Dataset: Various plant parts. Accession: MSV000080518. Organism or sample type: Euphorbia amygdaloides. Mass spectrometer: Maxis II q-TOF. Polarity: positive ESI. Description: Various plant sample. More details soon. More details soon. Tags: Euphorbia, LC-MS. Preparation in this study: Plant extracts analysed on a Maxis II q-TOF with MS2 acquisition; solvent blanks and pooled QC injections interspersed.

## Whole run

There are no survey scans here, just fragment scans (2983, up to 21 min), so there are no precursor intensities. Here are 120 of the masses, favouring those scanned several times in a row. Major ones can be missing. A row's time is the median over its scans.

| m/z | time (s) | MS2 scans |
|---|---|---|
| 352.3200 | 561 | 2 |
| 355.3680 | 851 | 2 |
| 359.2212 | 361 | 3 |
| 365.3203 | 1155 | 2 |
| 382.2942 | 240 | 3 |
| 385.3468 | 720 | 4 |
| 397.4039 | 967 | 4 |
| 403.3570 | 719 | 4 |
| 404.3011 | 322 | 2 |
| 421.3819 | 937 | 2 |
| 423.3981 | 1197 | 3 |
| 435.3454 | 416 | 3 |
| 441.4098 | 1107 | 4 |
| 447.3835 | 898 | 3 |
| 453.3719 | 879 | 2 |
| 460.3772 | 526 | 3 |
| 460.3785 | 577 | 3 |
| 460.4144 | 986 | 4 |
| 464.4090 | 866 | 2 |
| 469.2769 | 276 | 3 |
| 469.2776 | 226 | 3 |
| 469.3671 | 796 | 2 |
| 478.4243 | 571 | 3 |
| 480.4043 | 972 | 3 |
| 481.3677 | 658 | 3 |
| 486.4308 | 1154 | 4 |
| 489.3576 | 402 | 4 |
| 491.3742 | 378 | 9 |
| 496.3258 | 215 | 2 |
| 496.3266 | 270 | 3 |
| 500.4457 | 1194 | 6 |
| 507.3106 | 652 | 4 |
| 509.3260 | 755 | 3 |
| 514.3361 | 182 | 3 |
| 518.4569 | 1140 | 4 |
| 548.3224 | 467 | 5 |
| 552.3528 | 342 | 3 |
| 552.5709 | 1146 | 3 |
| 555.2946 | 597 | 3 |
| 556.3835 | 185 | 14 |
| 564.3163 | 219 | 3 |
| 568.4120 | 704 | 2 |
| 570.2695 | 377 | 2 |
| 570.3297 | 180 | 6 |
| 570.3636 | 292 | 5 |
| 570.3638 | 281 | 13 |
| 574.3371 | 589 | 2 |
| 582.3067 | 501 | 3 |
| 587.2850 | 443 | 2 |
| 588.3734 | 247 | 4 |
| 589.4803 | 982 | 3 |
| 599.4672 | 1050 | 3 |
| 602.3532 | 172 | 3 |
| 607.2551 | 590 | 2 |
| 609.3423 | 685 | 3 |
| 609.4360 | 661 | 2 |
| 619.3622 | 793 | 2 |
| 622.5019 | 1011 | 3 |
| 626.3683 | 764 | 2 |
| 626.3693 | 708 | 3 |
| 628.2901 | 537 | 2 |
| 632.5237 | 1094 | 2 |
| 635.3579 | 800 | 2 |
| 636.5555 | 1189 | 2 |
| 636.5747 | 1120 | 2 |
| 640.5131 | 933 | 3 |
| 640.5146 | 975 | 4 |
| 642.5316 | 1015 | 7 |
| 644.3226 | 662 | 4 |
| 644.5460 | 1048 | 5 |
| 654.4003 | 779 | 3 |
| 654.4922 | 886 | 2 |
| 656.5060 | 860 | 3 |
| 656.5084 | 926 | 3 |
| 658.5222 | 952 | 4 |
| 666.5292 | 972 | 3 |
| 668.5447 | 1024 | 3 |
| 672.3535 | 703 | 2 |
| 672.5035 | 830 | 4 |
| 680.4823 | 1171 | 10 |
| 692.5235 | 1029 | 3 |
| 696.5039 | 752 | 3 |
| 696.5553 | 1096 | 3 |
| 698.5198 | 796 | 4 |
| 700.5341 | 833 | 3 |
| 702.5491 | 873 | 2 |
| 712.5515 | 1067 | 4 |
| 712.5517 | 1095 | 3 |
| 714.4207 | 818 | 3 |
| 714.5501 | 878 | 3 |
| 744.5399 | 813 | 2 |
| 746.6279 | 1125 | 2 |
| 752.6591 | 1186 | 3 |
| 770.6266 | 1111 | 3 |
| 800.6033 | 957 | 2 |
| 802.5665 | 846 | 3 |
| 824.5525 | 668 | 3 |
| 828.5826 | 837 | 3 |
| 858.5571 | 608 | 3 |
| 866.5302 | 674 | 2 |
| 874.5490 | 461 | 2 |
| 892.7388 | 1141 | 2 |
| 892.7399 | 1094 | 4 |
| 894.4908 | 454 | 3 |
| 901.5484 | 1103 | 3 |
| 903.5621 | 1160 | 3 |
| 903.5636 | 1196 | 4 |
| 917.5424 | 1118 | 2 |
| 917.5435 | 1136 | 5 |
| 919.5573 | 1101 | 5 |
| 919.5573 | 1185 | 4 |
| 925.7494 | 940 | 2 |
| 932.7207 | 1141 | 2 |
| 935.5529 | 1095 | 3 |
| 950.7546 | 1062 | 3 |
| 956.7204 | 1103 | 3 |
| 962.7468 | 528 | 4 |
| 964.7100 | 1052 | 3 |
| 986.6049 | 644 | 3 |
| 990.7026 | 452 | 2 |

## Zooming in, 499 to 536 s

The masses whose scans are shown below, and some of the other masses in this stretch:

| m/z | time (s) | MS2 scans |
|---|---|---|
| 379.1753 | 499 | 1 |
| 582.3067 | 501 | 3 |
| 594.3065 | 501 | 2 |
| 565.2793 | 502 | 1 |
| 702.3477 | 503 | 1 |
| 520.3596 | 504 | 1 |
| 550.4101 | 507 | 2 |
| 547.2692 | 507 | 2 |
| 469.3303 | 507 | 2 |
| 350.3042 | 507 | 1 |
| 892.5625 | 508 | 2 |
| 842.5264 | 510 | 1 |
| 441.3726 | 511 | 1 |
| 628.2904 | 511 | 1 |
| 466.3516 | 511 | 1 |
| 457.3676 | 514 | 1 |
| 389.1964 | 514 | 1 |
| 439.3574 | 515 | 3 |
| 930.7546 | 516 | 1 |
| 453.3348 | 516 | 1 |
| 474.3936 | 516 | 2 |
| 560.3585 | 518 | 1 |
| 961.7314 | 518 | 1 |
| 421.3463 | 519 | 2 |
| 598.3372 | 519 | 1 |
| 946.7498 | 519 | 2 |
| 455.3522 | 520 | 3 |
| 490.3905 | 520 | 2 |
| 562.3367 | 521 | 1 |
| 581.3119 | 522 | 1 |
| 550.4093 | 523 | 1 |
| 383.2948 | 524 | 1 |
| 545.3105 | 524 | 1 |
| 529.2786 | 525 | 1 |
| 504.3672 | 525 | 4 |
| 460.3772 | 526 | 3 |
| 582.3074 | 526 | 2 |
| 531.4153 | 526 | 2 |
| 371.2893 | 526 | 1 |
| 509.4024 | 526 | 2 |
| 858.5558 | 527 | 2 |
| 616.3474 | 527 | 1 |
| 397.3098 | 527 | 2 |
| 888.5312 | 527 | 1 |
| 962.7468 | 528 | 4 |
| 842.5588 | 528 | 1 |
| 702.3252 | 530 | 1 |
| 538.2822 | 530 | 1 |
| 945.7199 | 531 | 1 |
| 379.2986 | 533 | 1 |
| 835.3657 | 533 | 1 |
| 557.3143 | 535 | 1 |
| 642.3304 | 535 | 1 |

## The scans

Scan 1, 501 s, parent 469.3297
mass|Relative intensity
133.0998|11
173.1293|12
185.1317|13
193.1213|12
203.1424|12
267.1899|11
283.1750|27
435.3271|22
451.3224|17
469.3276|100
Tentative composition C30H45O4+.

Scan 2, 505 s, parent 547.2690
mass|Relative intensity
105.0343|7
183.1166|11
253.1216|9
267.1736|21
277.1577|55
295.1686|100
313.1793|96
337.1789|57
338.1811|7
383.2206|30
Tentative composition C33H39O7+. Another ion of the same compound would help confirm this.
Peak formulas, by exact mass:
- m/z 383.2206 C24H31O4+
- m/z 337.1789 C22H25O3+
- m/z 313.1793 C20H25O3+
- m/z 295.1686 C20H23O2+
- m/z 277.1577 C20H21O+
- m/z 267.1736 C19H23O+
- m/z 253.1216 C17H17O2+
- m/z 183.1166 C14H15+

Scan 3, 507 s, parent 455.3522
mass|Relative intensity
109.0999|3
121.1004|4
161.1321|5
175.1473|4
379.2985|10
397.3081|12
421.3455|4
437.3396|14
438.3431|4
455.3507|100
Ion formula C30H47O3+; adduct and structure open.
Peak formulas, by exact mass:
- m/z 455.3507 precursor
- m/z 437.3396 C30H45O2+ loss of H2O
- m/z 397.3081 C27H41O2+ loss of C3H6O
- m/z 379.2985 C27H39O+ loss of C3H8O2
- m/z 175.1473 C13H19+
- m/z 109.0999 C8H13+

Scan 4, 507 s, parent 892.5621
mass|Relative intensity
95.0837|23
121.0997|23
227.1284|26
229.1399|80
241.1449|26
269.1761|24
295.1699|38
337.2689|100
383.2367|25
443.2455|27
No formula scored well. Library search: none.

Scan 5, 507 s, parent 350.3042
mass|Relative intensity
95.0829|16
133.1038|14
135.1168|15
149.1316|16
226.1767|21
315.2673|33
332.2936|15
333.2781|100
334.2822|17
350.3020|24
Tentative composition C22H40NO2+.
Peak formulas, by exact mass:
- m/z 350.3020 precursor
- m/z 333.2781 C22H37O2+ loss of NH3
- m/z 332.2936 C22H38NO+ loss of H2O
- m/z 315.2673 C22H35O+ loss of H2O + NH3
- m/z 149.1316 C11H17+
- m/z 135.1168 C10H15+

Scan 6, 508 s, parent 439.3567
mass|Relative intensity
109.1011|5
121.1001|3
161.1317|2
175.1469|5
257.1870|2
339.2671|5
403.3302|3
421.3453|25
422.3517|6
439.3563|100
Ion formula C30H47O2+; adduct and structure open.
Peak formulas, by exact mass:
- m/z 439.3563 precursor
- m/z 422.3517 C30H46O+•
- m/z 421.3453 C30H45O+ loss of H2O
- m/z 339.2671 C24H35O+
- m/z 175.1469 C13H19+
- m/z 109.1011 C8H13+

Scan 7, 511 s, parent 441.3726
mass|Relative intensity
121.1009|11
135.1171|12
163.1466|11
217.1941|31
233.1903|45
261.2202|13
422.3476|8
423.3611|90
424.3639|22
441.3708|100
Ion C30H49O2+, likely [M+H]+ of C30H48O2; structure open. Class: Prenol lipids.
Peak formulas, by exact mass:
- m/z 441.3708 precursor
- m/z 423.3611 C30H47O+ loss of H2O
- m/z 261.2202 C18H29O+
- m/z 217.1941 C16H25+
- m/z 163.1466 C12H19+

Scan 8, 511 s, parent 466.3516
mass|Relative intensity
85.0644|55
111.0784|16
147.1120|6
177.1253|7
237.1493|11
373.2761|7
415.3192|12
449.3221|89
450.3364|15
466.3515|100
Precursor loses NH3 to 449.3221. Low-mass fragments fit 147.1120 C6H15N2O2+, 85.0644 C5H9O+. No formula scored well. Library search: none.

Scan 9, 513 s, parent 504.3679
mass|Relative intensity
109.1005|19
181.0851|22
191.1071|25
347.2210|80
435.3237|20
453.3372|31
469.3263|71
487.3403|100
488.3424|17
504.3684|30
Ion C30H50NO5+, likely [M+NH4]+ of C30H46O5; structure open.
Peak formulas, by exact mass:
- m/z 504.3684 precursor
- m/z 487.3403 C30H47O5+ loss of NH3
- m/z 347.2210 C21H31O4+
- m/z 181.0851 C10H13O3+
- m/z 109.1005 C8H13+

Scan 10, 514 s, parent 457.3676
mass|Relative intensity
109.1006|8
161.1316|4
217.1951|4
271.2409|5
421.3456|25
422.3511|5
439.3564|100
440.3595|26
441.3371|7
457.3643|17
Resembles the [M+H-H2O]+ spectrum of 12-Ketolithocholic acid (CC(CCC(=O)O)C1CCC2C3CCC4CC(O)CCC4(C)C3CC(=O)C12C, m/z 373.2737); the precursor differs by +C6H12. Ion formula C30H49O3+. Treat the relationship as a lead only.
Peak formulas, by exact mass:
- m/z 457.3643 precursor
- m/z 439.3564 C30H47O2+ loss of H2O
- m/z 421.3456 C30H45O+ loss of 2 H2O
- m/z 271.2409 C20H31+
- m/z 109.1006 C8H13+

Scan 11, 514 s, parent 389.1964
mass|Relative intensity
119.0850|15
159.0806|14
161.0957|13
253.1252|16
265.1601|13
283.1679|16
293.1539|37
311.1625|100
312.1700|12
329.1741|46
Ion formula C22H29O6+; adduct and structure open. Class: Prenol lipids.
Peak formulas, by exact mass:
- m/z 329.1741 C20H25O4+ loss of C2H4O2
- m/z 312.1700 C20H24O3+•
- m/z 311.1625 C20H23O3+ loss of C2H6O3
- m/z 283.1679 C19H23O2+
- m/z 161.0957 C11H13O+
- m/z 119.0850 C9H11+

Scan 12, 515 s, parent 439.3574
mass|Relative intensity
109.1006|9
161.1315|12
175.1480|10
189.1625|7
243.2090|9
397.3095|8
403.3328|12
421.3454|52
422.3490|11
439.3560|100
Ion formula C30H47O2+; adduct and structure open. Class: Prenol lipids.
Peak formulas, by exact mass:
- m/z 439.3560 precursor
- m/z 421.3454 C30H45O+ loss of H2O
- m/z 403.3328 C30H43+ loss of 2 H2O
- m/z 397.3095 C27H41O2+ loss of C3H6
- m/z 243.2090 C18H27+
- m/z 189.1625 C14H21+
- m/z 175.1480 C13H19+
- m/z 109.1006 C8H13+

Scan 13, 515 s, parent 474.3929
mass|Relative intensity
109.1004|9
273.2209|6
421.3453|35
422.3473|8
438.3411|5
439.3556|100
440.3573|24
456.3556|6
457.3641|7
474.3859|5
Ion C30H52NO3+, likely [M+NH4]+ of C30H48O3; structure open.
Peak formulas, by exact mass:
- m/z 474.3859 precursor
- m/z 457.3641 C30H49O3+ loss of NH3
- m/z 439.3556 C30H47O2+ loss of H2O + NH3
- m/z 421.3453 C30H45O+ loss of 2 H2O + NH3
- m/z 273.2209 C19H29O+
- m/z 109.1004 C8H13+

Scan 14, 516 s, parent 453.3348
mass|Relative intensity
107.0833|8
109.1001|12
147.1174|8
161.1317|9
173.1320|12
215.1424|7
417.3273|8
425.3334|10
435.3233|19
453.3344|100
Ion formula C30H45O3+; adduct and structure open.

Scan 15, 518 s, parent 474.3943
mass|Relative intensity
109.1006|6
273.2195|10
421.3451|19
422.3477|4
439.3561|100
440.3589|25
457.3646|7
Ion C30H52NO3+, likely [M+NH4]+ of C30H48O3; structure open.
Peak formulas, by exact mass:
- m/z 457.3646 C30H49O3+ loss of NH3
- m/z 439.3561 C30H47O2+ loss of H2O + NH3
- m/z 421.3451 C30H45O+ loss of 2 H2O + NH3
- m/z 273.2195 C19H29O+
- m/z 109.1006 C8H13+

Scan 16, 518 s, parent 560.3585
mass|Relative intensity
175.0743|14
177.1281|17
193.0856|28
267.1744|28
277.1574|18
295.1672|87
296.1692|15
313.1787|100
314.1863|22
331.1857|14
Ion C32H50NO7+, likely [M+NH4]+ of C32H46O7; structure open. Class: Prenol lipids.
Peak formulas, by exact mass:
- m/z 314.1863 C20H26O3+•
- m/z 313.1787 C20H25O3+
- m/z 295.1672 C20H23O2+
- m/z 277.1574 C20H21O+
- m/z 193.0856 C11H13O3+
- m/z 175.0743 C11H11O2+

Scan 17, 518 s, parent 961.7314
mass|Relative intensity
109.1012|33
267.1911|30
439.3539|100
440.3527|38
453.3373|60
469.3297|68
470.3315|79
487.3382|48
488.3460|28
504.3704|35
Low-mass fragments fit 109.1012 C8H13+. No formula scored well. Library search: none.

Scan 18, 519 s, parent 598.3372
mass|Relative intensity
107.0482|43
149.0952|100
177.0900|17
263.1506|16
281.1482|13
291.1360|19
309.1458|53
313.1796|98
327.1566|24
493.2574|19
Ion C34H48NO8+, likely [M+NH4]+ of C34H44O8; structure open. A better scan would help confirm this.
Peak formulas, by exact mass:
- m/z 493.2574 C30H37O6+
- m/z 327.1566 C20H23O4+
- m/z 313.1796 C20H25O3+
- m/z 309.1458 C20H21O3+
- m/z 291.1360 C20H19O2+
- m/z 263.1506 C15H21NO3+•
- m/z 177.0900 C11H13O2+
- m/z 149.0952 C10H13O+
- m/z 107.0482 C7H7O+

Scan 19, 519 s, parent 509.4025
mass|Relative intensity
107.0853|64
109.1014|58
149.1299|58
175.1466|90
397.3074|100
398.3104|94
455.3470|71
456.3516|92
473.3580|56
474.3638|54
Tentative composition C30H54NO5+. The selected precursor is its M+1 isotope peak.

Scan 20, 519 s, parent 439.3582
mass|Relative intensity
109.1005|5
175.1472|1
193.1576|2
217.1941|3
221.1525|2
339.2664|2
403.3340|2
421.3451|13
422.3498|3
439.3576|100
Precursor loses H2O to 421.3451. Candidate ion formulas, none certain: C30H47O2+, score 0.76. Assuming C30H47O2+: fragments: 421.3451 C30H45O+, 403.3340 C30H43+, 339.2664 C24H35O+, 221.1525 C14H21O2+, 217.1941 C16H25+, 193.1576 C13H21O+, 175.1472 C13H19+, 109.1005 C8H13+. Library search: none.

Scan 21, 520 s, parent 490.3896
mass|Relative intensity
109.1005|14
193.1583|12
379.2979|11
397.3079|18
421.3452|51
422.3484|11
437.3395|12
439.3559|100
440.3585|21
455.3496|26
Ion C30H52NO4+, likely [M+NH4]+ of C30H48O4; structure open.

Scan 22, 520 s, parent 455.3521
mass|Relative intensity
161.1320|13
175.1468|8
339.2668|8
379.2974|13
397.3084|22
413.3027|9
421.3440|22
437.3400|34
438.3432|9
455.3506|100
Ion formula C30H47O3+; adduct and structure open.
Peak formulas, by exact mass:
- m/z 455.3506 precursor
- m/z 437.3400 C30H45O2+ loss of H2O
- m/z 413.3027 C27H41O3+ loss of C3H6
- m/z 397.3084 C27H41O2+ loss of C3H6O
- m/z 379.2974 C27H39O+ loss of C3H8O2
- m/z 339.2668 C24H35O+
- m/z 175.1468 C13H19+

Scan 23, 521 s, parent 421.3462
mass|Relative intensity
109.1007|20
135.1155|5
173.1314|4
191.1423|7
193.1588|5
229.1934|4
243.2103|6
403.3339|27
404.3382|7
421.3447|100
Ion formula C30H45O+; adduct and structure open.
Peak formulas, by exact mass:
- m/z 421.3447 precursor
- m/z 403.3339 C30H43+ loss of H2O
- m/z 243.2103 C18H27+
- m/z 229.1934 C17H25+
- m/z 191.1423 C13H19O+
- m/z 173.1314 C13H17+
- m/z 135.1155 C10H15+
- m/z 109.1007 C8H13+

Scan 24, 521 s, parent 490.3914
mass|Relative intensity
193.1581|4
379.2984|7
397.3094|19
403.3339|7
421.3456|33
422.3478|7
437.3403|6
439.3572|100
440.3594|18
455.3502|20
Ion C30H52NO4+, likely [M+NH4]+ of C30H48O4; structure open.

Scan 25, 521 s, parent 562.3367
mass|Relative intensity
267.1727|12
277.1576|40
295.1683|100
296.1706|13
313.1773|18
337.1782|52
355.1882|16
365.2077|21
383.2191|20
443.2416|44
Tentative composition C31H48NO8+.
Peak formulas, by exact mass:
- m/z 443.2416 C26H35O6+
- m/z 383.2191 C24H31O4+
- m/z 355.1882 C22H27O4+
- m/z 313.1773 C20H25O3+
- m/z 295.1683 C20H23O2+
- m/z 277.1576 C20H21O+
- m/z 267.1727 C19H23O+

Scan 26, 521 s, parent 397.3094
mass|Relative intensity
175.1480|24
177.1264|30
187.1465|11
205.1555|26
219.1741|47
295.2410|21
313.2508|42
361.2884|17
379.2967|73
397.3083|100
Ion formula C27H41O2+; adduct and structure open.
Peak formulas, by exact mass:
- m/z 397.3083 precursor
- m/z 379.2967 C27H39O+ loss of H2O
- m/z 361.2884 C27H37+ loss of 2 H2O
- m/z 313.2508 C22H33O+ loss of C5H8O
- m/z 295.2410 C22H31+
- m/z 219.1741 C15H23O+
- m/z 187.1465 C14H19+
- m/z 177.1264 C12H17O+
- m/z 175.1480 C13H19+

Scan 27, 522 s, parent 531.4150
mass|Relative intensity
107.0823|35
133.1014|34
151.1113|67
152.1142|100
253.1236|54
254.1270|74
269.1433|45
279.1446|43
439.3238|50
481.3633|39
Ion formula C32H55N2O4+; adduct and structure open. Another ion of the same compound would help confirm this.

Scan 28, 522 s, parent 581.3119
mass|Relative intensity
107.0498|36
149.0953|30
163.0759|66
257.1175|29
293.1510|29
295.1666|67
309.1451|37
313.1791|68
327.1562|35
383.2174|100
Tentative composition C34H45O8+. A better scan would help confirm this.

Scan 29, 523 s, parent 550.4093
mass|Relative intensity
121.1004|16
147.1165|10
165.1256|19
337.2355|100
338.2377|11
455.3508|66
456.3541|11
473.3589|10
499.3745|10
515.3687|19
Ion C32H56NO6+, likely [M+NH4]+ of C32H52O6; structure open.
Peak formulas, by exact mass:
- m/z 515.3687 C32H51O5+ loss of H2O + NH3
- m/z 473.3589 C30H49O4+ loss of C2H7NO2
- m/z 455.3508 C30H47O3+
- m/z 337.2355 C20H33O4+
- m/z 165.1256 C11H17O+
- m/z 147.1165 C11H15+

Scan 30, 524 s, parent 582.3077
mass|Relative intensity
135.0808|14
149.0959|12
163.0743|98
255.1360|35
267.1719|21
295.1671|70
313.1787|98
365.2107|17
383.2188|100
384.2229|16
Low-mass fragments fit 149.0959 C10H13O+. No formula scored well. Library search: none.

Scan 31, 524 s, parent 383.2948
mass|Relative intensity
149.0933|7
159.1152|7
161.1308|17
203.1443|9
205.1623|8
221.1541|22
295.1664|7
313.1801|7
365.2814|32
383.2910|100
Tentative composition C26H39O2+.

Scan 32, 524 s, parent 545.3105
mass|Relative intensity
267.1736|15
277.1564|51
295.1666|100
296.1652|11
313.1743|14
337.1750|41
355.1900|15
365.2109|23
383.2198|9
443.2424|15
Tentative composition C31H45O8+.
Peak formulas, by exact mass:
- m/z 443.2424 C26H35O6+
- m/z 383.2198 C24H31O4+
- m/z 355.1900 C22H27O4+
- m/z 295.1666 C20H23O2+
- m/z 277.1564 C20H21O+
- m/z 267.1736 C19H23O+

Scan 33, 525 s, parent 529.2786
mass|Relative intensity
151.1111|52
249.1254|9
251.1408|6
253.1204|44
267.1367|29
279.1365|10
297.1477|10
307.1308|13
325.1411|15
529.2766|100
Tentative composition C30H41O8+. Class: Prenol lipids.
Peak formulas, by exact mass:
- m/z 529.2766 precursor
- m/z 325.1411 C20H21O4+
- m/z 307.1308 C20H19O3+
- m/z 297.1477 C19H21O3+
- m/z 279.1365 C19H19O2+
- m/z 267.1367 C18H19O2+
- m/z 253.1204 C17H17O2+
- m/z 251.1408 C18H19O+
- m/z 249.1254 C18H17O+
- m/z 151.1111 C10H15O+
Chance of each structure:
- wikstroelide M, C=C(C)C1(O)CC(C)C2(O)C(C1OC(=O)C=CC=CCCCCC)C1OC1(CO)C(O)C1(O)C(=O)C(C)=CC12 as [M+H-H2O]+: 29%
- C=C(C)C1(OC(=O)C=CC=CCCCCC)CC(C)C2(O)C(C1O)C1OC1(CO)C(O)C1(O)C(=O)C(C)=CC12 as [M+H-H2O]+: 9%
- CC12CCC(C(=O)OC3CC4CC5CC(OC(=O)C67CCC(C)(OC6=O)C7(C)C)C4CC53)(C(=O)O1)C2(C)C as [M+H]+: 3%
- not listed: 59%

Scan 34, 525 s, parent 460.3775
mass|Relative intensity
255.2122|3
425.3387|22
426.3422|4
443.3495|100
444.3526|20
Ion C29H50NO3+, likely [M+NH4]+ of C29H46O3; structure open.
Peak formulas, by exact mass:
- m/z 443.3495 C29H47O3+ loss of NH3
- m/z 425.3387 C29H45O2+ loss of H2O + NH3

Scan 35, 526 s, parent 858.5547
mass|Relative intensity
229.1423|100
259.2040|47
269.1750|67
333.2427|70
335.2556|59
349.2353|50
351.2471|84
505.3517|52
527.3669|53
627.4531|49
No formula scored well. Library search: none.

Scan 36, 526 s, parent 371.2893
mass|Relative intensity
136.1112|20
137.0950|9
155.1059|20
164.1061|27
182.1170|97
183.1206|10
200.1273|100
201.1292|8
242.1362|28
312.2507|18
Ion formula C20H39N2O4+; adduct and structure open. Class: Fatty Acyls.
Peak formulas, by exact mass:
- m/z 312.2507 C18H34NO3+ loss of C2H5NO
- m/z 242.1362 C12H20NO4+
- m/z 200.1273 C10H18NO3+
- m/z 182.1170 C10H16NO2+
- m/z 164.1061 C10H14NO+
- m/z 155.1059 C9H15O2+
- m/z 137.0950 C9H13O+
- m/z 136.1112 C9H14N+

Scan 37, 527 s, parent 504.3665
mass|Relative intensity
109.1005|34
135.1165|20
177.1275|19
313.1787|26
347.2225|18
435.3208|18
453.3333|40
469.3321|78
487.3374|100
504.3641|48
Ion formula C30H50NO5+; adduct and structure open. A better scan would help confirm this.

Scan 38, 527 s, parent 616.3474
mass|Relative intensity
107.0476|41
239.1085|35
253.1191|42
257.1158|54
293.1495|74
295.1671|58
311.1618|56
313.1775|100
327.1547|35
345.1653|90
Tentative composition C34H50NO9+. Another ion of the same compound would help confirm this.
Peak formulas, by exact mass:
- m/z 313.1775 C20H25O3+
- m/z 311.1618 C20H23O3+
- m/z 295.1671 C20H23O2+
- m/z 257.1158 C16H17O3+
- m/z 107.0476 C7H7O+

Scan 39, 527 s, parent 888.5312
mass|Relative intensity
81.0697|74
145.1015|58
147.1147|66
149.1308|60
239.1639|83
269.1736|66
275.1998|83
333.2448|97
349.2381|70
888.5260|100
Tentative composition C45H78NO16+.
Peak formulas, by exact mass:
- m/z 888.5260 precursor
- m/z 349.2381 C24H31NO+•
- m/z 333.2448 C24H31N+•
- m/z 275.1998 C18H27O2+
- m/z 269.1736 C15H25O4+
- m/z 239.1639 C14H23O3+
- m/z 149.1308 C11H17+
- m/z 81.0697 C6H9+

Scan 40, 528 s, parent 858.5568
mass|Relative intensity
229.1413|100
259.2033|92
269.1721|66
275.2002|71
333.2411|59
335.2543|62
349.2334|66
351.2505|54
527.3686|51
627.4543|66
No formula scored well. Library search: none.

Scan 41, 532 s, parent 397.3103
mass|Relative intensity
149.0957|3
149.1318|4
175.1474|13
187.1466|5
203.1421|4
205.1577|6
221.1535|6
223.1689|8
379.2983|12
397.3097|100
Ion formula C27H41O2+; adduct and structure open.
Peak formulas, by exact mass:
- m/z 397.3097 precursor
- m/z 379.2983 C27H39O+ loss of H2O
- m/z 223.1689 C14H23O2+
- m/z 205.1577 C14H21O+
- m/z 203.1421 C14H19O+
- m/z 187.1466 C14H19+
- m/z 175.1474 C13H19+
- m/z 149.1318 C11H17+
- m/z 149.0957 C10H13O+

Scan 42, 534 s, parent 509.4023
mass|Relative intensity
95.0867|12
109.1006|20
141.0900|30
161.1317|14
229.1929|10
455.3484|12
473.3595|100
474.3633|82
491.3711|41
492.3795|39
Tentative composition C30H54NO5+. The selected precursor is its M+1 isotope peak.

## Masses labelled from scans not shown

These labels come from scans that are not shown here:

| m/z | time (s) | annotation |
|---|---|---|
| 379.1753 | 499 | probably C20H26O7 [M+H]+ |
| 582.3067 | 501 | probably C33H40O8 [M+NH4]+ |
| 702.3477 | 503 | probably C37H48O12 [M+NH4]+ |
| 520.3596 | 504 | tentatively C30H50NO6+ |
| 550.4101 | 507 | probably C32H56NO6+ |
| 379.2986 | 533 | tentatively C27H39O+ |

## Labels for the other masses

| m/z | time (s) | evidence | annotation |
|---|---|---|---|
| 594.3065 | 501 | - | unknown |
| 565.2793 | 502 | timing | probably [M+H]+ of the molecule that gives 582.3067 (C33H40O8) |
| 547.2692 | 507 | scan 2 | tentatively C33H39O7+ |
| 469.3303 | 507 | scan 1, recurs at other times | tentatively C30H45O4+ (perhaps background, or a peak's tail) |
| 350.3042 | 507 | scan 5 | tentatively C22H40NO2+ |
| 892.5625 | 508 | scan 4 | unknown |
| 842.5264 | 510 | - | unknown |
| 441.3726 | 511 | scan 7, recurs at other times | probably C30H48O2 [M+H]+ (perhaps background, or a peak's tail) |
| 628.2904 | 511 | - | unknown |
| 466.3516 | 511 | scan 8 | unknown |
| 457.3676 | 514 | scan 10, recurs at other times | C30H49O3+ (perhaps background, or a peak's tail) |
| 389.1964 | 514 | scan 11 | C22H29O6+ |
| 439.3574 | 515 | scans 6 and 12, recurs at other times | C30H47O2+ (perhaps background, or a peak's tail) |
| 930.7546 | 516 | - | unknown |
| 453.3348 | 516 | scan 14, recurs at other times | probably C30H45O3+ (perhaps background, or a peak's tail) |
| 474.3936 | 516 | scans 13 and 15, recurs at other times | probably C30H48O3 [M+NH4]+ (perhaps background, or a peak's tail) |
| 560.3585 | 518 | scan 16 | probably C32H46O7 [M+NH4]+ |
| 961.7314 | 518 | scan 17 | unknown |
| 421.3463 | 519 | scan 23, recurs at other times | C30H45O+ (perhaps background, or a peak's tail) |
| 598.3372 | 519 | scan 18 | probably C34H44O8 [M+NH4]+ |
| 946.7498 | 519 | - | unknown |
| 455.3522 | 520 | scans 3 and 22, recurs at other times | C30H47O3+ (perhaps background, or a peak's tail) |
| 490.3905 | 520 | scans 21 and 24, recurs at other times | probably C30H48O4 [M+NH4]+ (perhaps background, or a peak's tail) |
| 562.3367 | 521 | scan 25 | tentatively C31H48NO8+ |
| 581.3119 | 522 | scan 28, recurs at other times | tentatively C34H45O8+ (perhaps background, or a peak's tail) |
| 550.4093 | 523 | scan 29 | probably C32H52O6 [M+NH4]+ |
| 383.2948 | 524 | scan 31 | tentatively C26H39O2+ |
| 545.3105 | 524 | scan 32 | tentatively C31H45O8+ |
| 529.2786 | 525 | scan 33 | tentatively C30H41O8+ |
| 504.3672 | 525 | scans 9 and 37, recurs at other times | probably C30H46O5 [M+NH4]+ (perhaps background, or a peak's tail) |
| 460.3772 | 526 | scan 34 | probably C29H46O3 [M+NH4]+ |
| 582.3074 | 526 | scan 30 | unknown |
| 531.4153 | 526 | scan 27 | probably C32H55N2O4+ |
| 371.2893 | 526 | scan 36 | C20H39N2O4+ |
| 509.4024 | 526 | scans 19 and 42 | perhaps an isotope peak of C30H54NO5+ |
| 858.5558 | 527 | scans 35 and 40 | unknown |
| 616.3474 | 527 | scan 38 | tentatively C34H50NO9+ |
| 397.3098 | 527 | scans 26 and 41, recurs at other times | C27H41O2+ (perhaps background, or a peak's tail) |
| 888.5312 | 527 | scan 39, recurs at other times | tentatively C45H78NO16+ (perhaps background, or a peak's tail) |
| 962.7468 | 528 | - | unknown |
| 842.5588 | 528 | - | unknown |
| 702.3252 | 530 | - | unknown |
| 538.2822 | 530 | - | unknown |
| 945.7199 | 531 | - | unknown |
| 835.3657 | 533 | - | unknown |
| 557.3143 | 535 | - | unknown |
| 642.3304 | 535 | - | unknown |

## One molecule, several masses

- At 501 s, 2 masses probably come from one molecule, C33H40O8: 582.3067 [M+NH4]+ and 565.2793 [M+H]+.